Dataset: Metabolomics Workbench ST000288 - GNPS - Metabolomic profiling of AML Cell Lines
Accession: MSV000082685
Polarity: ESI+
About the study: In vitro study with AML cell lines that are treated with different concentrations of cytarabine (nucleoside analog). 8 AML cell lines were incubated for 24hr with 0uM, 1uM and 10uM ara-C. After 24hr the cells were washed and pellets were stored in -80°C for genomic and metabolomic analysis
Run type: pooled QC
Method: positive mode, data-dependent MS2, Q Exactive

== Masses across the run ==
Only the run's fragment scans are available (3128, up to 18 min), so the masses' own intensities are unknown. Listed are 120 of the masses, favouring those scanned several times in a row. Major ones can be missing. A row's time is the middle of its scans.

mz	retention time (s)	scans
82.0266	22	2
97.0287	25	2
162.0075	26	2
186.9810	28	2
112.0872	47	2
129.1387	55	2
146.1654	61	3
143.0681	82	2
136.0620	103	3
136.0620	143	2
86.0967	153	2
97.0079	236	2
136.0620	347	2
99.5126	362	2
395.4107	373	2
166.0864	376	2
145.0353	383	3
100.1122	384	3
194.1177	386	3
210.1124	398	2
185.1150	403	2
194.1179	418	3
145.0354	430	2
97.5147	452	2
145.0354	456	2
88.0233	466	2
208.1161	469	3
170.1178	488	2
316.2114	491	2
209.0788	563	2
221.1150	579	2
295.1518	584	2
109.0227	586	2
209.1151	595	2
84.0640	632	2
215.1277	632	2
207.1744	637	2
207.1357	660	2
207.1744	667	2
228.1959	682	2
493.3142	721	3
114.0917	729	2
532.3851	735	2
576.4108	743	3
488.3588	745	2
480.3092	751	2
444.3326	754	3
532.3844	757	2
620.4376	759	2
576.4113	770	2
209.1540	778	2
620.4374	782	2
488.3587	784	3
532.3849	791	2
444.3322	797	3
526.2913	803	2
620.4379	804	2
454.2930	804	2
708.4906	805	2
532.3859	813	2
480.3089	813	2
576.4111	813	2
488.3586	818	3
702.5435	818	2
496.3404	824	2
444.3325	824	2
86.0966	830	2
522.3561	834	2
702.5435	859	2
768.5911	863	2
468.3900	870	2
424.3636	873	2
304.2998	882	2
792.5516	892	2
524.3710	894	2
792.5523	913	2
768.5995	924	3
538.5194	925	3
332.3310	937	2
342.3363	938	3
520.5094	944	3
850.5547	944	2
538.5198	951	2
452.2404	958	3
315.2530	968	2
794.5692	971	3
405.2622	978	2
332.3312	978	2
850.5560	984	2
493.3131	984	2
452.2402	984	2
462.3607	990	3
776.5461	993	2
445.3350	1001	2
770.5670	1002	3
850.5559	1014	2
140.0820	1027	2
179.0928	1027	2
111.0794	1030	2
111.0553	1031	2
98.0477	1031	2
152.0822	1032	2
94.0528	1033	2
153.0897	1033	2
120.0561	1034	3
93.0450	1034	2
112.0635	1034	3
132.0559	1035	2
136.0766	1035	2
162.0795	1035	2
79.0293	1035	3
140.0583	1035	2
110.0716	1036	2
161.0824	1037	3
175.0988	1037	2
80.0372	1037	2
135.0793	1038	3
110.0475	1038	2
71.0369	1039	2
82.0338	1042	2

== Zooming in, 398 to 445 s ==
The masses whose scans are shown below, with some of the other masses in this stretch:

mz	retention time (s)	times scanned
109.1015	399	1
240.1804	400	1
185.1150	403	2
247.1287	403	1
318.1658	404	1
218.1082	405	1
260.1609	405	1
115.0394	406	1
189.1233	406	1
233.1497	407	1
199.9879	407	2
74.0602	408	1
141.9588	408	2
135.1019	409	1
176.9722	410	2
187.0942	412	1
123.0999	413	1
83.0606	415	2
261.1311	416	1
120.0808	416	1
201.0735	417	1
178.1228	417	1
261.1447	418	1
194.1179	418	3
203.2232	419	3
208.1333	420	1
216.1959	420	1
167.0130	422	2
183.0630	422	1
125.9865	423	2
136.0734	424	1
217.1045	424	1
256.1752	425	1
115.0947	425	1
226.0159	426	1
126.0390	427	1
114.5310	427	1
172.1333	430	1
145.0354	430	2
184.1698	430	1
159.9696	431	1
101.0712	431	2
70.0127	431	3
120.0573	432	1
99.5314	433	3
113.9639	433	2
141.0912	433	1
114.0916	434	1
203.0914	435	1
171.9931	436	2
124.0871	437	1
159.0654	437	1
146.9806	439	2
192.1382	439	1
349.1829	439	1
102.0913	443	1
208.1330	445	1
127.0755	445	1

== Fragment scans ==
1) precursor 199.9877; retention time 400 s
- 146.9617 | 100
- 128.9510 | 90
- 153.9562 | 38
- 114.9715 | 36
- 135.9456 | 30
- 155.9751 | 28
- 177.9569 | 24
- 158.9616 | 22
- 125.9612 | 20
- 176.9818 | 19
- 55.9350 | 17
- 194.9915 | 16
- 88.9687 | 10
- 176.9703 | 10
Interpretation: Likely inorganic or metal-containing ion. (p = 0.80)

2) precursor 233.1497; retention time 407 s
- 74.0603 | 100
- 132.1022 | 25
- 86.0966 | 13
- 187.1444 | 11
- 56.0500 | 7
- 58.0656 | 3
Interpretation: Likely formula C10H20N2O4 ([M+H]+, ion C10H21N2O4+). (p = 0.99). Class: Carboxylic acids and derivatives.
Peak formulas, by exact mass: 56.0500 = C3H6N+ (C7H15NO4 lost); 74.0603 = C3H8NO+ (C7H13NO3 lost); 86.0966 = C5H12N+ (C5H9NO4 lost); 132.1022 = C6H14NO2+ (C4H7NO2 lost); 187.1444 = C9H19N2O2+ (CH2O2 lost)

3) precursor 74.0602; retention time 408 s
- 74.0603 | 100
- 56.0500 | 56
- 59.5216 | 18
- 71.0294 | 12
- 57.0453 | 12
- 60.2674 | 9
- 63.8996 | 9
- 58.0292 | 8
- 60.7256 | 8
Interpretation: Ion formula C3H8NO+; adduct and structure open. May be an in-source fragment.

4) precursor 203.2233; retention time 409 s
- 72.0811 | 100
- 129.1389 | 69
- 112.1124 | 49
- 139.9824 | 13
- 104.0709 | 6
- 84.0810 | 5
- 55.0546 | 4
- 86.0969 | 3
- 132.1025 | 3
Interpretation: Likely formula C10H26N4 ([M+H]+, ion C10H27N4+). (p = 0.94). Class: Organonitrogen compounds.
Peak formulas, by exact mass: 72.0811 = C4H10N+ (C6H17N3 lost); 84.0810 = C5H10N+; 129.1389 = C7H17N2+ (C3H10N2 lost)

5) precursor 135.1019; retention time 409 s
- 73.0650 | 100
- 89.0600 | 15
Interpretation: Likely 2-(2-Ethoxyethoxy)ethanol, CCOCCOCCO (C6H14O3, [M+H]+). (p = 0.80). Class: Organooxygen compounds.
Possible structures for C6H14O3 [M+H]+ (probability): 2-(2-Ethoxyethoxy)ethanol, CCOCCOCCO 80%; other 20%
Peak formulas, by exact mass: 73.0650 = C4H9O+ from *CCOCC; 89.0600 = C4H9O2+ (C2H6O lost)

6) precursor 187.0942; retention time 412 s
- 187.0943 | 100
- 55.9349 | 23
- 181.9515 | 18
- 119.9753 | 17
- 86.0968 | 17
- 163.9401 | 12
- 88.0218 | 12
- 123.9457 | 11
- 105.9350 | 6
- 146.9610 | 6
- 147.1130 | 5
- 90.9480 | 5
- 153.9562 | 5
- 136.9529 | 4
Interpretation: Unassigned.

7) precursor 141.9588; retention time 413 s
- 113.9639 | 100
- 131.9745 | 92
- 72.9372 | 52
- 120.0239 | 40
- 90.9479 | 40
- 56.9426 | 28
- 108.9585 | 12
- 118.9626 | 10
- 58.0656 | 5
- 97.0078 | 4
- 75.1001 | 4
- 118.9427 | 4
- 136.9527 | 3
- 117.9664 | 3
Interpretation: Likely inorganic or metal-containing ion. (p = 0.80)

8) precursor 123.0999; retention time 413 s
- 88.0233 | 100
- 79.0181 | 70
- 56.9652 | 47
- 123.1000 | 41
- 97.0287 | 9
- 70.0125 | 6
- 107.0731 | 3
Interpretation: No confident match or formula.

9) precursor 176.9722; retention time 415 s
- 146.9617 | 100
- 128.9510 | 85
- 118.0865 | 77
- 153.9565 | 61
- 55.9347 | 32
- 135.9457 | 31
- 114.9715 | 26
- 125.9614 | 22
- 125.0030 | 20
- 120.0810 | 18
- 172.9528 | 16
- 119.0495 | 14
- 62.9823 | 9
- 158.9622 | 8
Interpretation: Likely inorganic or metal-containing ion. (p = 0.80)

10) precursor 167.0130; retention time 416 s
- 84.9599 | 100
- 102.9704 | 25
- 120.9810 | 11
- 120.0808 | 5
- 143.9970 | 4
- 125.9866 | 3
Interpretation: Likely inorganic or metal-containing ion. (p = 0.80)

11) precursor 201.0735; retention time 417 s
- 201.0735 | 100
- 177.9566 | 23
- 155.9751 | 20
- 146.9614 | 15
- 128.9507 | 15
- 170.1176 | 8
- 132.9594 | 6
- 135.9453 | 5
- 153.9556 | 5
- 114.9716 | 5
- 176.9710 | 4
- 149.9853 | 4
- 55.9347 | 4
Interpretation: Likely inorganic or metal-containing ion. (p = 0.80)

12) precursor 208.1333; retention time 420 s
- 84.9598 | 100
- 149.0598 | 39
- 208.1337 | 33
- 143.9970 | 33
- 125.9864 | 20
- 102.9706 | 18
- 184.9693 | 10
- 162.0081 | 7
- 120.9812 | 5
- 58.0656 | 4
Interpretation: Tentative composition C12H18NO2+. Much of the strong signal is not assigned to this ion.

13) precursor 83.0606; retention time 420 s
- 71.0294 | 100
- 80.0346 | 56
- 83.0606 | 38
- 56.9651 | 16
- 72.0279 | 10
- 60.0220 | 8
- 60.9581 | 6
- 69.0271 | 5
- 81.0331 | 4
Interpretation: Tentative composition C4H7N2+. A better scan would help confirm this. Much of the strong signal is not assigned to this ion.

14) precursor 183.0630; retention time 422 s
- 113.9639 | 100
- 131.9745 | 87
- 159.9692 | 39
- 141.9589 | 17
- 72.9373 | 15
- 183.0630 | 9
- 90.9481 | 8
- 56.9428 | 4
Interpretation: Tentative composition C7H12NaO4+. Much of the strong signal is not assigned to this ion.

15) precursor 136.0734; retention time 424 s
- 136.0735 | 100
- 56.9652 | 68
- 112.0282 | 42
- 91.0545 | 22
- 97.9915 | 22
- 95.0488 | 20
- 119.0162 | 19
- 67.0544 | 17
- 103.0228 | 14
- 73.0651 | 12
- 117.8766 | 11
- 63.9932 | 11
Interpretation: Unknown.

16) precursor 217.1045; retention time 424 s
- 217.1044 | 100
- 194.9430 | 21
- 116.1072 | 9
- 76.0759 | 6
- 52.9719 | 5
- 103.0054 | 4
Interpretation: No annotation.

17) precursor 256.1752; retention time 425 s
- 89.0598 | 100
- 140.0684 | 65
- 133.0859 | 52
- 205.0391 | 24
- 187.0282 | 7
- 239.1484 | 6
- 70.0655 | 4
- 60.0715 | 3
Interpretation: Likely pentaethylene glycol, OCCOCCOCCOCCOCCO (C10H22O6, [M+NH4]+). (p = 0.77).
Possible structures for C10H22O6 [M+NH4]+ (probability): pentaethylene glycol, OCCOCCOCCOCCOCCO 77%; other 23%
Peak formulas, by exact mass: 89.0598 = C4H9O2+ from *CCOCCO; 133.0859 = C6H13O3+ from *CCOCCOCCO; 239.1484 = C10H23O6+ (NH3 lost)

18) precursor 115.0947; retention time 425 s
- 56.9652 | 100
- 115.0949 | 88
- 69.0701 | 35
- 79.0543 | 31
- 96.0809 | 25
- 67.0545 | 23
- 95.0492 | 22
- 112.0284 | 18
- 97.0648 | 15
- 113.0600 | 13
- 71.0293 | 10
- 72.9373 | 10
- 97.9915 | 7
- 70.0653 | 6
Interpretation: Not annotated.

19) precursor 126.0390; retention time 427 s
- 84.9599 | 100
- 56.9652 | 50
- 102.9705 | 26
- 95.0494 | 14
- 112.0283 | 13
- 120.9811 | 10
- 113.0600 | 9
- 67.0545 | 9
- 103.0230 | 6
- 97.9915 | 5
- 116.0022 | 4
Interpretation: Unassigned.

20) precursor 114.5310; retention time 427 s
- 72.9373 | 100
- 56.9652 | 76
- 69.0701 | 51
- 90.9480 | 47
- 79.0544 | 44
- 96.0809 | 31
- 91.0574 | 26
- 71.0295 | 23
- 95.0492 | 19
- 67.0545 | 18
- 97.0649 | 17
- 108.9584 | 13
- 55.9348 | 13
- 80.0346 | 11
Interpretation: No confident match or formula.

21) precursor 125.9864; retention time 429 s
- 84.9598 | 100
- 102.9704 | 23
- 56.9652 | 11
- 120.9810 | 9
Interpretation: Probably not a sample metabolite as such: calcium adduct ion, CaC3H4NO2+. (p = 0.65)

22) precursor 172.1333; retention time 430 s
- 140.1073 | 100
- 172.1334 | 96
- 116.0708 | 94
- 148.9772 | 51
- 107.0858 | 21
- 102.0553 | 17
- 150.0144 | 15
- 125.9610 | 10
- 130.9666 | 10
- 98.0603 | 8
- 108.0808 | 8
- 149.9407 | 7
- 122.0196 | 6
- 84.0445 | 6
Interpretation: Likely formula C9H17NO2 ([M+H]+, ion C9H18NO2+). (p = 0.75).
Peak formulas, by exact mass: 84.0445 = C4H6NO+ (C5H12O lost); 98.0603 = C5H8NO+ (C4H10O lost); 102.0553 = C4H8NO2+ (C5H10 lost); 107.0858 = C8H11+; 108.0808 = C7H10N+; 116.0708 = C5H10NO2+ (C4H8 lost); 140.1073 = C8H14NO+ (CH4O lost); 172.1334 = C9H18NO2+ (precursor)

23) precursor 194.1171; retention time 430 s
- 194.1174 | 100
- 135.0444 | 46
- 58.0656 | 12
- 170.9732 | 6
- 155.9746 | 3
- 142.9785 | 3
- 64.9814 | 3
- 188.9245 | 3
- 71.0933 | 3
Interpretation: Tentative composition C11H16NO2+. This spectrum alone may not be enough to confirm it. (p = 0.57).
Possible structures for C11H15NO2 [M+H]+ (probability): Butyl 4-aminobenzoate, CCCCOC(=O)c1ccc(N)cc1 16%; pentyl pyridine-4-carboxylate, CCCCCOC(=O)c1ccncc1 4%; other 80%
Peak formulas, by exact mass: 58.0656 = C3H8N+ (C8H8O2 lost); 135.0444 = C8H7O2+ (C3H9N lost); 194.1174 = C11H16NO2+ (precursor)

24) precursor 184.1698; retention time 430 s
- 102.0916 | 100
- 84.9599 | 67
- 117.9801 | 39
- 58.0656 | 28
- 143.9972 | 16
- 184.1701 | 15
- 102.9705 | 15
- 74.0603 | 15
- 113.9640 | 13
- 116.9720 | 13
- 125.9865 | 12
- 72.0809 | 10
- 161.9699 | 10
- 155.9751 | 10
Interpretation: Likely formula C11H21NO ([M+H]+, ion C11H22NO+). Much of the strong signal is not assigned to this ion.

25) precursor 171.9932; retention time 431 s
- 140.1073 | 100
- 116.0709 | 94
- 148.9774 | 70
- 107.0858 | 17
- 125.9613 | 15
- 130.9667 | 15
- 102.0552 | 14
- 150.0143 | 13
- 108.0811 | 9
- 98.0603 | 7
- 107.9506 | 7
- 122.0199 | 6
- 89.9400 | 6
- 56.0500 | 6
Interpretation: Likely inorganic or metal-containing ion. A better scan would help confirm this. (p = 0.78)

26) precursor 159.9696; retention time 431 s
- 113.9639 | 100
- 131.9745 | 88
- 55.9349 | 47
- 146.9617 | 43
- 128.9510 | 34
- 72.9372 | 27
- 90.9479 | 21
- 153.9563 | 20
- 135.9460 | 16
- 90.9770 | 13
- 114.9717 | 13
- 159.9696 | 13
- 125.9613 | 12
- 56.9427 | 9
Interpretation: Likely inorganic or metal-containing ion. (p = 0.80)

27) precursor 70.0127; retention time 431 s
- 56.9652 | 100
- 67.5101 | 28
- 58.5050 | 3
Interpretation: Likely inorganic or metal-containing ion. A better scan would help confirm this. (p = 0.78)

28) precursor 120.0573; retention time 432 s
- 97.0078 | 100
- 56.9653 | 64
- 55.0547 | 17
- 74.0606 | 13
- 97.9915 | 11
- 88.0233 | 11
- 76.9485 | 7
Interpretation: Unassigned.

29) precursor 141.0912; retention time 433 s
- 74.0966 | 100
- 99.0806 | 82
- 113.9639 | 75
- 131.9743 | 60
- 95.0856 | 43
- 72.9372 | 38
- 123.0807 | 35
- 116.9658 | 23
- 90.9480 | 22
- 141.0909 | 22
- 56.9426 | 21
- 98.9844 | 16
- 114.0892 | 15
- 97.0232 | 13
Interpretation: Likely formula C8H12O2 ([M+H]+, ion C8H13O2+).

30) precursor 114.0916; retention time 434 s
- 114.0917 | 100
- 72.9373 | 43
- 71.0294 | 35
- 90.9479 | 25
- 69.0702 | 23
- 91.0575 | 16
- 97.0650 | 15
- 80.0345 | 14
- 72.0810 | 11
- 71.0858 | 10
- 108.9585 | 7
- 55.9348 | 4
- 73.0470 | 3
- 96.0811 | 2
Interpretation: Ion formula C6H12NO+; adduct and structure open.

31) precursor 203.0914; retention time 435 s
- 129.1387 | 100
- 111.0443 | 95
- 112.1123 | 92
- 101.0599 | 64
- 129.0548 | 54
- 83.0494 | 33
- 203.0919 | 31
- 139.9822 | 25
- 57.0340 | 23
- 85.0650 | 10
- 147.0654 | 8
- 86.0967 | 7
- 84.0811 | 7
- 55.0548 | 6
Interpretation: Tentative composition C9H15O5+. This spectrum alone may not be enough to confirm it. (p = 0.84).
Possible structures for C9H16O6 [M+H-H2O]+ (probability): 6-(2,3-dihydroxypropoxy)-6-oxohexanoic acid, O=C(O)CCCCC(=O)OCC(O)CO 7%; O=C(O)CCCCC(=O)OCCC(O)O (in silico) 3%; other 90%
Peak formulas, by exact mass: 55.0548 = C4H7+ (C5H8O5 lost); 57.0340 = C3H5O+ (C6H10O4 lost); 83.0494 = C5H7O+ (C4H8O4 lost); 85.0650 = C5H9O+ (C4H6O4 lost); 101.0599 = C5H9O2+ (C4H6O3 lost); 111.0443 = C6H7O2+ (C3H8O3 lost); 129.0548 = C6H9O3+ (C3H6O2 lost); 147.0654 = C6H11O4+ (C3H4O lost); 203.0919 = C9H15O5+ (precursor)

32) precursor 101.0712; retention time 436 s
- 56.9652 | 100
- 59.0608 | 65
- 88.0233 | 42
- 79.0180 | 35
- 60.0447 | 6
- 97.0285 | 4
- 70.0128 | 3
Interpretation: Tentative composition C4H9N2O+. This ion alone may not settle the call. Much of the strong signal is not assigned to this ion.

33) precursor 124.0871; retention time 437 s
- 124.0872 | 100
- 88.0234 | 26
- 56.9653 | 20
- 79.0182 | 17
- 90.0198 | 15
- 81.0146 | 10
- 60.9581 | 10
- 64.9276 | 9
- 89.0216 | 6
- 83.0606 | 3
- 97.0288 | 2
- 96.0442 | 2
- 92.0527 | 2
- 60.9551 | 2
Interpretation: Tentative composition C6H10N3+. This ion alone may not settle the call.

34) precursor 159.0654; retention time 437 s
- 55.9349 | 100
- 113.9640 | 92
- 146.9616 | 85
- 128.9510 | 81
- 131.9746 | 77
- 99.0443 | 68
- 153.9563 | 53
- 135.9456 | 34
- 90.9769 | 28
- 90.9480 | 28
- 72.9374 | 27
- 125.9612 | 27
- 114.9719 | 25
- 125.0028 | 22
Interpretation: Tentative composition C7H11O4+. Much of the strong signal is not assigned to this ion.

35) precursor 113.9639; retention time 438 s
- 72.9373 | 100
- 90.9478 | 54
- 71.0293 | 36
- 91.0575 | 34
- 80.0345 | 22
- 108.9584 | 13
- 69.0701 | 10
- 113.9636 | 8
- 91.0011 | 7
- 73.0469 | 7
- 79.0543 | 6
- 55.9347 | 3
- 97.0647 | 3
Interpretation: Probably not a sample metabolite as such: iron adduct ion, FeC2H4NO+. (p = 0.97)

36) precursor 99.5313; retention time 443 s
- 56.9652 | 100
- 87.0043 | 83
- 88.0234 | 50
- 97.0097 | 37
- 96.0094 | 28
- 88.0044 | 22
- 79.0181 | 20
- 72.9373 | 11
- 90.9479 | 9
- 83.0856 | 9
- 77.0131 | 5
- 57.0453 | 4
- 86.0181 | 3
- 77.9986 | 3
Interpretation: Unassigned.

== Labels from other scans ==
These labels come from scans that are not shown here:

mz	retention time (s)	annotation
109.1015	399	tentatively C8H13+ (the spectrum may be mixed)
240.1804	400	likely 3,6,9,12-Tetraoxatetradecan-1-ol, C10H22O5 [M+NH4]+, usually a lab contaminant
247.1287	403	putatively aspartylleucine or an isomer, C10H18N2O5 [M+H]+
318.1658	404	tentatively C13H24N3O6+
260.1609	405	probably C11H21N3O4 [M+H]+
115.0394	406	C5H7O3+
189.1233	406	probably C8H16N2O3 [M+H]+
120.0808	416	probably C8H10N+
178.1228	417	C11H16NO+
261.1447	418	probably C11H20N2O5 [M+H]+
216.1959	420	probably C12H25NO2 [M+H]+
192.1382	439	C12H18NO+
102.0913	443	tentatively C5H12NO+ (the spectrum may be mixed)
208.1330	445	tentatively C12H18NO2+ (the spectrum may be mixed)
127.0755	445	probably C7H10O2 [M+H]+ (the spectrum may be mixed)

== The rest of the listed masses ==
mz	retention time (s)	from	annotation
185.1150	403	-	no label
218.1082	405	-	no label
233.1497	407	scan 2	probably C10H20N2O4 [M+H]+
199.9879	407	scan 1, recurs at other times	probably an inorganic or metal-containing ion (perhaps background, or a peak's tail)
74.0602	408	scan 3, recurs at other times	probably C3H8NO+ (perhaps background, or a peak's tail)
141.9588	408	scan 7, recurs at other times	probably an inorganic or metal-containing ion (perhaps background, or a peak's tail)
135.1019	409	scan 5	likely 2-(2-Ethoxyethoxy)ethanol, C6H14O3 [M+H]+, usually a lab contaminant
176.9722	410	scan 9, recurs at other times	probably an inorganic or metal-containing ion (perhaps background, or a peak's tail)
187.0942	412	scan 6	no label
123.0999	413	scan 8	no label
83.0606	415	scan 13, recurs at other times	tentatively C4H7N2+ (the spectrum may be mixed) (perhaps background, or a peak's tail)
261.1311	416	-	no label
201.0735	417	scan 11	probably an inorganic or metal-containing ion
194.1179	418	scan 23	tentatively C11H16NO2+
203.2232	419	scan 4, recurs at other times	probably C10H26N4 [M+H]+ (perhaps background, or a peak's tail)
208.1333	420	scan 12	tentatively C12H18NO2+ (the spectrum may be mixed)
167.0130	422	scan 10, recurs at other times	probably an inorganic or metal-containing ion (perhaps background, or a peak's tail)
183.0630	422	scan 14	tentatively C7H12NaO4+ (the spectrum may be mixed)
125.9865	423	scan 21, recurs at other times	probably a calcium adduct ion (perhaps background, or a peak's tail)
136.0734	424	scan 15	no label
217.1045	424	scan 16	no label
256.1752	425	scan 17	likely pentaethylene glycol, C10H22O6 [M+NH4]+, usually a lab contaminant
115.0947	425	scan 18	no label
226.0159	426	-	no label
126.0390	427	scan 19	no label
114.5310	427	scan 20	no label
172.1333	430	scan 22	probably C9H17NO2 [M+H]+
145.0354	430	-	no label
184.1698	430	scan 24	probably C11H21NO [M+H]+ (the spectrum may be mixed)
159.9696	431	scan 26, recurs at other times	probably an inorganic or metal-containing ion (perhaps background, or a peak's tail)
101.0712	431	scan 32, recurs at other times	tentatively C4H9N2O+ (the spectrum may be mixed) (perhaps background, or a peak's tail)
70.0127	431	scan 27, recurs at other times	probably an inorganic or metal-containing ion (perhaps background, or a peak's tail)
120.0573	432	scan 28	no label
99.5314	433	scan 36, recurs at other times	no label (perhaps background, or a peak's tail)
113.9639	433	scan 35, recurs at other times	probably an iron adduct ion (perhaps background, or a peak's tail)
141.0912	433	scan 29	probably C8H12O2 [M+H]+
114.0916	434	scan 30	probably C6H12NO+
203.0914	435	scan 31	tentatively C9H15O5+
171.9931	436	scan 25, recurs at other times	probably an inorganic or metal-containing ion (perhaps background, or a peak's tail)
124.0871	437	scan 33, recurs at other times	tentatively C6H10N3+ (perhaps background, or a peak's tail)
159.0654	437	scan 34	tentatively C7H11O4+ (the spectrum may be mixed)
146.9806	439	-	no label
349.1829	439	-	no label